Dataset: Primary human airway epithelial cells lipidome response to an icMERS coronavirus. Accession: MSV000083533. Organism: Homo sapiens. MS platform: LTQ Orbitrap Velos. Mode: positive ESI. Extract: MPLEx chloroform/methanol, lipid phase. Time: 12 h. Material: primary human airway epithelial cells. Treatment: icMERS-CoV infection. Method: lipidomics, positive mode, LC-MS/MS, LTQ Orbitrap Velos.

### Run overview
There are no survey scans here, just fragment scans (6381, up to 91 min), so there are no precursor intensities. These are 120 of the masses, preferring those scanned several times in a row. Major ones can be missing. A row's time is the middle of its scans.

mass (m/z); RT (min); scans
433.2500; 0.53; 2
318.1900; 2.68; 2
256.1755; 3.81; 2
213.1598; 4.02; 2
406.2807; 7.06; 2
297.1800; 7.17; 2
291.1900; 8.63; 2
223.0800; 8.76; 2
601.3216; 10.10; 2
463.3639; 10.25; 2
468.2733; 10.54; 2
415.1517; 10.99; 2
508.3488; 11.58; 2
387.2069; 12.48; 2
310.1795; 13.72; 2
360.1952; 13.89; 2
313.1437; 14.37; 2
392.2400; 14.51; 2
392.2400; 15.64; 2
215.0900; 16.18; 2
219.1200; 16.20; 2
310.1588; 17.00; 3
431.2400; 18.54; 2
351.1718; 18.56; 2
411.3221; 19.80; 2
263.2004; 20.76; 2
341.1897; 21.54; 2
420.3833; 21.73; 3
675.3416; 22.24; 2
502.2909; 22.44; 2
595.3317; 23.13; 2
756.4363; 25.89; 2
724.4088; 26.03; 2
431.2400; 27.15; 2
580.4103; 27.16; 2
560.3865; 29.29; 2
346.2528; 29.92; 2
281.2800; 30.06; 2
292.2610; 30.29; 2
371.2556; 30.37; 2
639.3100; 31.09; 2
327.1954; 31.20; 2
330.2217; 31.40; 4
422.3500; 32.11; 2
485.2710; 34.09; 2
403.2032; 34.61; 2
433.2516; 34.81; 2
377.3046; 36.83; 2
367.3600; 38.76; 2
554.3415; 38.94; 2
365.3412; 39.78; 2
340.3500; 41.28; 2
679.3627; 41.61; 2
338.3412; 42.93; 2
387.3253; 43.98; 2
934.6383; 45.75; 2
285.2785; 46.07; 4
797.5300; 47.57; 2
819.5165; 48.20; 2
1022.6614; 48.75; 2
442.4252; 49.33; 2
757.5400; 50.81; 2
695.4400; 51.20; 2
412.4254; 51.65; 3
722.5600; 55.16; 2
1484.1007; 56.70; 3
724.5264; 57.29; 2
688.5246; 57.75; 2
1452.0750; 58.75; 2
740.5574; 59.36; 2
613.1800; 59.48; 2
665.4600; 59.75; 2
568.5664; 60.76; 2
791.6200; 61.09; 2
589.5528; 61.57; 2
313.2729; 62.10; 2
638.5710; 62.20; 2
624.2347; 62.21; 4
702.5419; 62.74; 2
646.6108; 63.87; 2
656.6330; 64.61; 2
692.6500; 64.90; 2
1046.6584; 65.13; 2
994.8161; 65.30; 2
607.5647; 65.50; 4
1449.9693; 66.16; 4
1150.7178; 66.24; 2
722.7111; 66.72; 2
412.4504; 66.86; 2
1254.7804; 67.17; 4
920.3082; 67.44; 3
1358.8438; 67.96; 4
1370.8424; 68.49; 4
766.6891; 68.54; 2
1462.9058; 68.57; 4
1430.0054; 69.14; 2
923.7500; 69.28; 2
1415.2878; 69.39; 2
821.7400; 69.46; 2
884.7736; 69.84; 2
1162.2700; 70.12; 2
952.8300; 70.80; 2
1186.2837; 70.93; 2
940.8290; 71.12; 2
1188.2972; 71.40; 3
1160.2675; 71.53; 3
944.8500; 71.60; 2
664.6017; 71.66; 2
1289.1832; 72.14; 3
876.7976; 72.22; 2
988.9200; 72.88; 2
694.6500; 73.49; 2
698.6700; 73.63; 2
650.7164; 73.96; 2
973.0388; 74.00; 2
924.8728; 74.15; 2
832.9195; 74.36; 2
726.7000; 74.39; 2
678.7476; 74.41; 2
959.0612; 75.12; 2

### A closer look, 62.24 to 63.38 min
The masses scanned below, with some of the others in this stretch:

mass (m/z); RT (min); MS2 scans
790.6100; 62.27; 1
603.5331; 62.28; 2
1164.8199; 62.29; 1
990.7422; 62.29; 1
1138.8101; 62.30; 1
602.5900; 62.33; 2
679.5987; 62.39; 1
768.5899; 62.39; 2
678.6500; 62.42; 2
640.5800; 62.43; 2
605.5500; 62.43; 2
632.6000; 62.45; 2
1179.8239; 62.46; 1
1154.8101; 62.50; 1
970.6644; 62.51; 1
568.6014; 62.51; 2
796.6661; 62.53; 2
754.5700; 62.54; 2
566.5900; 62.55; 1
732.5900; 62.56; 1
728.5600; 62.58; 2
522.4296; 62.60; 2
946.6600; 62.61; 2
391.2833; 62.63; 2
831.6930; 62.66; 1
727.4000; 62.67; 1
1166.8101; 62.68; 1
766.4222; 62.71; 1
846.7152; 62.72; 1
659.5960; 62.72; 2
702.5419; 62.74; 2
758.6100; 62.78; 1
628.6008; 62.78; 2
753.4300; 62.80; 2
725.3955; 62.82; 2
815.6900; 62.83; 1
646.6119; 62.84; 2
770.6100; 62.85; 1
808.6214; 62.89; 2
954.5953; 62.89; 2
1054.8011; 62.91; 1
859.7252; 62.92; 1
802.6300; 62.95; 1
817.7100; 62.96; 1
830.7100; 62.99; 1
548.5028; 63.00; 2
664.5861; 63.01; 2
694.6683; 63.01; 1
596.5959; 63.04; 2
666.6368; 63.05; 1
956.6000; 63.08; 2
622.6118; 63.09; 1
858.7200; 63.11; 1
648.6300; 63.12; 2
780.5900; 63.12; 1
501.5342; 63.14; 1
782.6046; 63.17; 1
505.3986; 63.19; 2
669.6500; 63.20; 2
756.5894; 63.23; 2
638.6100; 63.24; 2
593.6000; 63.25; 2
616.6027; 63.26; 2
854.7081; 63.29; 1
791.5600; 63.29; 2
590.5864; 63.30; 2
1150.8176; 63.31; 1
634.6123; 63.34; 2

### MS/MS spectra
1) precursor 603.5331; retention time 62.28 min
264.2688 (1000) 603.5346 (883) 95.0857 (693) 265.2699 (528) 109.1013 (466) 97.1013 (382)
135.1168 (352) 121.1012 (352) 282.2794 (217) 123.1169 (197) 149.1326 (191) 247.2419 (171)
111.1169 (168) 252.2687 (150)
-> Tentative composition C39H71O4+. This scan alone may not settle the call.
Assigned peaks:
- 95.0857 C7H11+
- 97.1013 C7H13+
- 109.1013 C8H13+
- 111.1169 C8H15+
- 121.1012 C9H13+
- 123.1169 C9H15+
- 135.1168 C10H15+
- 149.1326 C11H17+
- 247.2419 C18H31+
- 603.5346 C39H71O4+ precursor

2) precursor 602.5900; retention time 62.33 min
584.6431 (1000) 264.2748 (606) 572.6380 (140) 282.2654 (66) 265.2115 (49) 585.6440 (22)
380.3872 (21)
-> The ion is C40H76NO2+. This scan alone may not settle the call. Some main peaks are unassigned, so the spectrum may be mixed.

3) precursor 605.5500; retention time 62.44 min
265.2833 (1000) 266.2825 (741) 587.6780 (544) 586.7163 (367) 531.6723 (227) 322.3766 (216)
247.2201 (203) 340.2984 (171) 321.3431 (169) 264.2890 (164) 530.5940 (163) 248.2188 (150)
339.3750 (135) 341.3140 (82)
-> The ion is C39H73O4+. This scan alone may not settle the call.

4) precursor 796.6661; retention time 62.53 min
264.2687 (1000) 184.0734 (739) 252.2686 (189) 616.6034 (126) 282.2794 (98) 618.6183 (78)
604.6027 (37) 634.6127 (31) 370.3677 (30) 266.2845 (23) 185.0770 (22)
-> The fragments point to hexosylceramide: HexCer 18:1;O2/23:1, C47H89NO8, [M+H]+.
Assigned peaks:
- 252.2686 C17H34N+
- 264.2687 C18H34N+
- 282.2794 C18H36NO+
- 616.6034 C41H78NO2+ loss of C6H12O6
- 618.6183 C41H80NO2+ loss of C6H10O6

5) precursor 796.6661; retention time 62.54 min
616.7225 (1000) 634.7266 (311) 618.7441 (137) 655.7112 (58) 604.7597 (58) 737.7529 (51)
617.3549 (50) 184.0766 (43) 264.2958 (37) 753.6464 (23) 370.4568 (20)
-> The ion is C47H90NO8+. This scan alone may not settle the call. Some main peaks are unassigned, so the spectrum may be mixed.

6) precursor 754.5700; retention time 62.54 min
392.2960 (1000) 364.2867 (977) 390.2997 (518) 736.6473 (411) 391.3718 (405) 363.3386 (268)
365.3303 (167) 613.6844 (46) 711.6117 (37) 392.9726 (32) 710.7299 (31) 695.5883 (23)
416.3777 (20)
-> Tentative composition C41H82NNaO7P+. This ion alone may not settle the call.
Assigned peaks:
- 392.2960 C27H38NO+

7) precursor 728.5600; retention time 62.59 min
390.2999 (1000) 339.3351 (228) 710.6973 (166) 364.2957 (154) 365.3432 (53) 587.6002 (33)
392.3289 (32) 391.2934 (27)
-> Likely formula C41H78NO7P ([M+H]+, ion C41H79NO7P+). Likely class: Glycerophospholipids. This scan alone may not settle the call.
Assigned peaks:
- 364.2957 C19H43NO3P+
- 365.3432 C24H45O2+
- 390.2999 C24H40NO3+

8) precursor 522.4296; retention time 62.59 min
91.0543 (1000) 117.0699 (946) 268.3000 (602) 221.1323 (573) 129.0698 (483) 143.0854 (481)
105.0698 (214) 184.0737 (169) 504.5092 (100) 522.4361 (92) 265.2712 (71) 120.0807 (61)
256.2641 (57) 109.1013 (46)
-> Formula candidates: C35H56NO2+, score 0.78. If C35H56NO2+: assigned product ions: 268.3000 C18H38N+, 256.2641 C16H34NO+, 221.1323 C17H17+, 143.0854 C11H11+, 129.0698 C10H9+, 120.0807 C8H10N+, 117.0699 C9H9+, 109.1013 C8H13+, 105.0698 C8H9+, 91.0543 C7H7+.

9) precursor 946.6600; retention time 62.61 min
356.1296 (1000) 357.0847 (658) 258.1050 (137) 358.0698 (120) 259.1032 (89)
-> A weak lead: Hex2Cer 42:6;O2, C54H93NO13, [M+H-H2O]+.
Assigned peaks:
- 258.1050 C19H14O+•
- 259.1032 C8H19O9+
- 356.1296 C23H18NO3+
- 357.0847 C18H15NO7+•
- 358.0698 C21H12NO5+

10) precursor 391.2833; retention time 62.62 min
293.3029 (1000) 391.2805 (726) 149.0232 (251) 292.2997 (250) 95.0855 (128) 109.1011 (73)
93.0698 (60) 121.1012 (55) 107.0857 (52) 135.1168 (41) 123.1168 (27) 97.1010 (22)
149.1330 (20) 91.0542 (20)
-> By mass alone: 121.1012 C9H13+, 109.1011 C8H13+, 107.0857 C8H11+, 95.0855 C7H11+, 93.0698 C7H9+.

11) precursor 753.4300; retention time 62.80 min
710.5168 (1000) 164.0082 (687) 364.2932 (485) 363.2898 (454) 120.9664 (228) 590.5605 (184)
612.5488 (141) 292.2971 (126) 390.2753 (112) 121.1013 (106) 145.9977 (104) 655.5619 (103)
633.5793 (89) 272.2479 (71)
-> By mass alone: 121.1013 C9H13+.

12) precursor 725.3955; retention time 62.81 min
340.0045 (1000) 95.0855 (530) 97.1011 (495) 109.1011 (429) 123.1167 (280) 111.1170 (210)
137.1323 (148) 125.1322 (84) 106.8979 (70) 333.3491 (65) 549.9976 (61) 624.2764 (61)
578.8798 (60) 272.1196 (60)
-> By mass alone: 137.1323 C10H17+, 125.1322 C9H17+, 123.1167 C9H15+, 111.1170 C8H15+, 109.1011 C8H13+, 97.1011 C7H13+, 95.0855 C7H11+.

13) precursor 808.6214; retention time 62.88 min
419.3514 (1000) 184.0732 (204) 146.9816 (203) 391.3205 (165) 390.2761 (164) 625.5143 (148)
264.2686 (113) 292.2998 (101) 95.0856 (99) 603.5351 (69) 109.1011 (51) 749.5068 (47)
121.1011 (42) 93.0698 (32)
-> Tentative composition C47H87NO7P+. This scan alone may not settle the call.
Assigned peaks:
- 95.0856 C7H11+
- 109.1011 C8H13+
- 121.1011 C9H13+
- 184.0732 C5H15NO4P+
- 264.2686 C18H34N+
- 292.2998 C20H38N+
- 390.2761 C20H41NO4P+
- 391.3205 C25H43O3+
- 419.3514 C27H47O3+
- 603.5351 C39H71O4+
- 625.5143 C34H74O7P+ loss of C13H13N

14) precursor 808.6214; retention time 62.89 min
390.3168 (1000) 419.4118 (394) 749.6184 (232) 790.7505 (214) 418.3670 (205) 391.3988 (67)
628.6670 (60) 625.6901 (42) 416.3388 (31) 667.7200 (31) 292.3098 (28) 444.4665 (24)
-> Tentative composition C47H87NO7P+.
Assigned peaks:
- 390.3168 C28H40N+
- 418.3670 C27H48NO2+
- 749.6184 C46H86O5P+ loss of CHNO2

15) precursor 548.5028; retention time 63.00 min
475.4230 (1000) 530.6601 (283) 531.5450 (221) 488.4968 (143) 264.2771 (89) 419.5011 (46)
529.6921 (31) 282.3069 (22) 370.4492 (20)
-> Tentative composition C35H66NO3+. This scan alone may not settle the call. Some main peaks are unassigned, so the spectrum may be mixed.

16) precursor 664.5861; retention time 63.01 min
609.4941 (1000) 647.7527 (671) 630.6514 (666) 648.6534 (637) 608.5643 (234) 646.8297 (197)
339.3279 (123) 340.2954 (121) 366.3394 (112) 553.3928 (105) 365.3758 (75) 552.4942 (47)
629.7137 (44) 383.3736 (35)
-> Tentative composition C39H79NNaO5+. This ion alone may not settle the call. Some main peaks are unassigned, so the spectrum may be mixed.

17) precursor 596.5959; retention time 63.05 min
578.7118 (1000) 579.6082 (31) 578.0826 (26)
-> The ion is C38H78NO3+. This scan alone may not settle the call. Some main peaks are unassigned, so the spectrum may be mixed.

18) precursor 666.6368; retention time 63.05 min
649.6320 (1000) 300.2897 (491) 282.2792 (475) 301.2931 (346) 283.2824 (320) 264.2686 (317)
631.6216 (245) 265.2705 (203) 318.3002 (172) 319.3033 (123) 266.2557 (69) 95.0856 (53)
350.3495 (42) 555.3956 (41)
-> The ion is C42H84NO4+.

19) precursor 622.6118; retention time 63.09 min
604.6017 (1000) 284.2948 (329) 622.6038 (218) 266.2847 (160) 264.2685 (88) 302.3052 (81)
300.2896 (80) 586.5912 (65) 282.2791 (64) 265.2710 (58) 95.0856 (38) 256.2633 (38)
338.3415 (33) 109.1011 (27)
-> Likely formula C40H79NO3 ([M+H]+, ion C40H80NO3+). Likely class: Sphingolipids.
Assigned peaks:
- 264.2685 C18H34N+
- 266.2847 C18H36N+
- 282.2791 C18H36NO+
- 284.2948 C18H38NO+
- 300.2896 C18H38NO2+
- 302.3052 C18H40NO2+
- 586.5912 C40H76NO+ loss of 2 H2O
- 604.6017 C40H78NO2+ loss of H2O

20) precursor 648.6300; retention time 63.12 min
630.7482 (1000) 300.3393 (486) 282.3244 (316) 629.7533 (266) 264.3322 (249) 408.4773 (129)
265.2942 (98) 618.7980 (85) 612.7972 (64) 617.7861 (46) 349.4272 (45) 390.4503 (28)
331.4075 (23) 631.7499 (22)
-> The ion is C42H82NO3+. This scan alone may not settle the call. Some main peaks are unassigned, so the spectrum may be mixed.

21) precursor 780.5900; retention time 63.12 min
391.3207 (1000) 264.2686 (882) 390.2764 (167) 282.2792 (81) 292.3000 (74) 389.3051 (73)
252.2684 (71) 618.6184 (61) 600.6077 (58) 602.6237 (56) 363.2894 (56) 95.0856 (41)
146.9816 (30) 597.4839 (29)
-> The ion is C45H83NO7P+. Likely class: Glycerophospholipids.
Assigned peaks:
- 95.0856 C7H11+
- 252.2684 C17H34N+
- 264.2686 C18H34N+
- 282.2792 C18H36NO+
- 292.3000 C20H38N+
- 363.2894 C23H39O3+
- 389.3051 C25H41O3+
- 390.2764 C20H41NO4P+
- 391.3207 C25H43O3+
- 600.6077 C41H78NO+ loss of C4H5O6P
- 602.6237 C41H80NO+ loss of C4H3O6P
- 618.6184 C41H80NO2+ loss of C4H3O5P

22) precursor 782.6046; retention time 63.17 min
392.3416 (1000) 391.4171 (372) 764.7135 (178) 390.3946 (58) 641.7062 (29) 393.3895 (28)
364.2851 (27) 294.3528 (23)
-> Tentative composition C45H85NO7P+. This scan alone may not settle the call.

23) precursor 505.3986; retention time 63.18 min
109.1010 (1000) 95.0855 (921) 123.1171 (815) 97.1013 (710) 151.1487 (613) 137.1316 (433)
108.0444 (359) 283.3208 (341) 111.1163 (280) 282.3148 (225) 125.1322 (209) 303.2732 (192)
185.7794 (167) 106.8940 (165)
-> Formula candidates: C30H53N2O4+, score 0.63. If right, neutral C30H52N2O4, [M+H]+. If C30H53N2O4+: fragments: 282.3148 C19H40N+, 151.1487 C11H19+, 137.1316 C10H17+, 125.1322 C9H17+, 123.1171 C9H15+, 111.1163 C8H15+, 109.1010 C8H13+, 108.0444 C6H6NO+, 97.1013 C7H13+, 95.0855 C7H11+.

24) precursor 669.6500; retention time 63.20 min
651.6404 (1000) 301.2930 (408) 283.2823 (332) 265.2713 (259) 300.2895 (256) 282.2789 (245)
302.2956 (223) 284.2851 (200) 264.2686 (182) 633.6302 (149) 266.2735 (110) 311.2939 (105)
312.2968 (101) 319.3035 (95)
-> Likely formula C41H84N2O4 ([M+H]+, ion C41H85N2O4+).
Assigned peaks:
- 264.2686 C18H34N+
- 282.2789 C18H36NO+
- 300.2895 C18H38NO2+
- 302.2956 C22H38+•
- 311.2939 C20H39O2+
- 633.6302 C41H81N2O2+ loss of 2 H2O
- 651.6404 C41H83N2O3+ loss of H2O
Candidates for C41H84N2O4 [M+H]+, with the chance of each:
- 0.09 CCCCCCCCCCCCCCC(O)C(O)C(CO)NC(=O)CCCCCCCCCCCCCCCCCCCCCCN (in silico)
- 0.03 CCCCCCCCCCCCCCCCCCCCCCNC(=O)NC(CO)C(O)C(O)CCCCCCCCCCCCCC (in silico)
- 0.03 CCCCCCCCCCCCCCC(O)C(O)C(CO)NC(=O)CCCCCCCCN(CCCCCCC)CCCCCCC (in silico)
- 0.85 other

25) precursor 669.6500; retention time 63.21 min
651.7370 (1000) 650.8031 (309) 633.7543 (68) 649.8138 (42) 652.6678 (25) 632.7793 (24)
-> Reads as inorganic or metal-containing ion.

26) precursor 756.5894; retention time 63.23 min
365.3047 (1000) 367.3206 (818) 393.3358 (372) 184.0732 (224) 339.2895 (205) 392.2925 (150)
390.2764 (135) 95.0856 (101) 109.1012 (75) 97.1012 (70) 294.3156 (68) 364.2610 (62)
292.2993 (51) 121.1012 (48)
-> The ion is C43H83NO7P+. Likely class: Glycerophospholipids.
Assigned peaks:
- 95.0856 C7H11+
- 97.1012 C7H13+
- 109.1012 C8H13+
- 121.1012 C9H13+
- 184.0732 C5H15NO4P+
- 292.2993 C20H38N+
- 294.3156 C20H40N+
- 339.2895 C21H39O3+
- 364.2610 C18H39NO4P+
- 365.3047 C23H41O3+
- 367.3206 C23H43O3+
- 390.2764 C20H41NO4P+
- 393.3358 C25H45O3+

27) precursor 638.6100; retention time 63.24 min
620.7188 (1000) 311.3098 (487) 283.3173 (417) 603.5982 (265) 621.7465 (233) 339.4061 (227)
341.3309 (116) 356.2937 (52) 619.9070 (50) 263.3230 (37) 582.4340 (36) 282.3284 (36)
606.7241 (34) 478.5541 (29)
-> Tentative composition C40H80NO4+. This scan alone may not settle the call. Some main peaks are unassigned, so the spectrum may be mixed.

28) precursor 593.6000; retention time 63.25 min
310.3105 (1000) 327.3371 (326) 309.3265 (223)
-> Likely CCCCCCCCCCCCCCCCCC(=O)NCCNC(=O)CCCCCCCCCCCCCCCCC or a close isomer (C38H76N2O2, [M+H]+). Likely class: Fatty Acyls.
Assigned peaks:
- 309.3265 C20H41N2+
- 310.3105 C20H40NO+
- 327.3371 C20H43N2O+

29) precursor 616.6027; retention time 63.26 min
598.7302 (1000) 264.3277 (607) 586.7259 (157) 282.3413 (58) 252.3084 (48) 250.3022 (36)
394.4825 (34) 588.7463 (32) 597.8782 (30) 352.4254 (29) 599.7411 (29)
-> The ion is C41H78NO2+. This scan alone may not settle the call. Some main peaks are unassigned, so the spectrum may be mixed.

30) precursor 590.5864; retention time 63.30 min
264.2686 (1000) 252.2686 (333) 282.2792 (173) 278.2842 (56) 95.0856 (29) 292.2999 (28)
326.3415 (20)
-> Lipid: Cer 18:1;O2/21:0 (C39H77NO3, [M+H-H2O]+).
Assigned peaks:
- 252.2686 C17H34N+
- 264.2686 C18H34N+
- 278.2842 C19H36N+
- 282.2792 C18H36NO+

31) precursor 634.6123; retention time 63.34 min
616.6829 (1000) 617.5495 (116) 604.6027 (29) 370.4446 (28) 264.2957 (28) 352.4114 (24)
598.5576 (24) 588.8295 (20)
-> The ion is C41H80NO3+. This scan alone may not settle the call.

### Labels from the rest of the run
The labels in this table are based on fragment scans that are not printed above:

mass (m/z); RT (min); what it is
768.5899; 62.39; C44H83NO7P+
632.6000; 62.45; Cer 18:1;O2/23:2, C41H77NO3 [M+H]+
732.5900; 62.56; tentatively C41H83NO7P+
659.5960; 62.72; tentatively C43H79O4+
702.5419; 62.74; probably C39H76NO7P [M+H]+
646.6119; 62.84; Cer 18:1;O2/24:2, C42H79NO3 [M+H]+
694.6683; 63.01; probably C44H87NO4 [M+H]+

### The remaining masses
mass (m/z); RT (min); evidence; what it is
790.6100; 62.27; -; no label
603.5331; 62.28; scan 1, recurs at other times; tentatively C39H71O4+ (perhaps background, or a peak's tail)
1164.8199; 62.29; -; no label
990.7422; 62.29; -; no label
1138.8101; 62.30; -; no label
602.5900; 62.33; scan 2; probably C40H76NO2+ (the spectrum may be mixed)
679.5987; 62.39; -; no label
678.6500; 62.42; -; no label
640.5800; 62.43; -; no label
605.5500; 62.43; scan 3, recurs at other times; probably C39H73O4+ (perhaps background, or a peak's tail)
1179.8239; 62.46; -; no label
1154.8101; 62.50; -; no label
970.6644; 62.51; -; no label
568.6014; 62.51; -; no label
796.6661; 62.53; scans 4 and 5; HexCer 18:1;O2/23:1, C47H89NO8 [M+H]+
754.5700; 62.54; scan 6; tentatively C41H82NNaO7P+
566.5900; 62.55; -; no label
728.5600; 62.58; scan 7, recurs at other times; probably C41H78NO7P [M+H]+ (perhaps background, or a peak's tail)
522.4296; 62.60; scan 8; no label
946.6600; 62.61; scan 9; tentatively Hex2Cer 42:6;O2, C54H93NO13 [M+H-H2O]+
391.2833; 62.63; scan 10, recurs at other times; no label (perhaps background, or a peak's tail)
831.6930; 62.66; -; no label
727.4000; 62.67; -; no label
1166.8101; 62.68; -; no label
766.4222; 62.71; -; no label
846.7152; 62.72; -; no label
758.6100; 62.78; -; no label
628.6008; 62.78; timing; probably [M+H-H2O]+ of the molecule that gives 646.6119 (Cer 18:1;O2/24:2)
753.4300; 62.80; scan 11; no label
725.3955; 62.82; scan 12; no label
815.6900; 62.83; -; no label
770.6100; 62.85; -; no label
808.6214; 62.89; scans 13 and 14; tentatively C47H87NO7P+
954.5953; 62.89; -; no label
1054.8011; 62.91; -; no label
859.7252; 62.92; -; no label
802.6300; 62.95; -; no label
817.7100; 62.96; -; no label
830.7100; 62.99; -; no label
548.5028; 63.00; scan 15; tentatively C35H66NO3+ (the spectrum may be mixed)
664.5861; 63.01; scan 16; tentatively C39H79NNaO5+ (the spectrum may be mixed)
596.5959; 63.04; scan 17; probably C38H78NO3+ (the spectrum may be mixed)
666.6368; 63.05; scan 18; probably C42H84NO4+
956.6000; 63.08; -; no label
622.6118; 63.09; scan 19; probably C40H79NO3 [M+H]+
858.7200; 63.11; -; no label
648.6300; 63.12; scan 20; probably C42H82NO3+ (the spectrum may be mixed)
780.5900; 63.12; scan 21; C45H83NO7P+
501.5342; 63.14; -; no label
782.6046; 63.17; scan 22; tentatively C45H85NO7P+
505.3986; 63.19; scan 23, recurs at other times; no label (perhaps background, or a peak's tail)
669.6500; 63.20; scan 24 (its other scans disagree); probably C41H84N2O4 [M+H]+
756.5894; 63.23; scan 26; C43H83NO7P+
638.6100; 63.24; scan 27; tentatively C40H80NO4+ (the spectrum may be mixed)
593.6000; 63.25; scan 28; likely CCCCCCCCCCCCCCCCCC(=O)NCCNC(=O)CCCCCCCCCCCCCCCCC or an isomer, C38H76N2O2 [M+H]+, usually a lab contaminant
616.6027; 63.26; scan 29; probably C41H78NO2+ (the spectrum may be mixed)
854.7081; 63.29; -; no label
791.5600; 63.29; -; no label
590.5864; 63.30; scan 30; Cer 18:1;O2/21:0, C39H77NO3 [M+H-H2O]+
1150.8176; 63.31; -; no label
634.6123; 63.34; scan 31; probably C41H80NO3+

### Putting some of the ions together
- At 62.84 min, 2 masses probably come from one molecule, Cer 18:1;O2/24:2 (C42H79NO3): 646.6119 [M+H]+ and 628.6008 [M+H-H2O]+.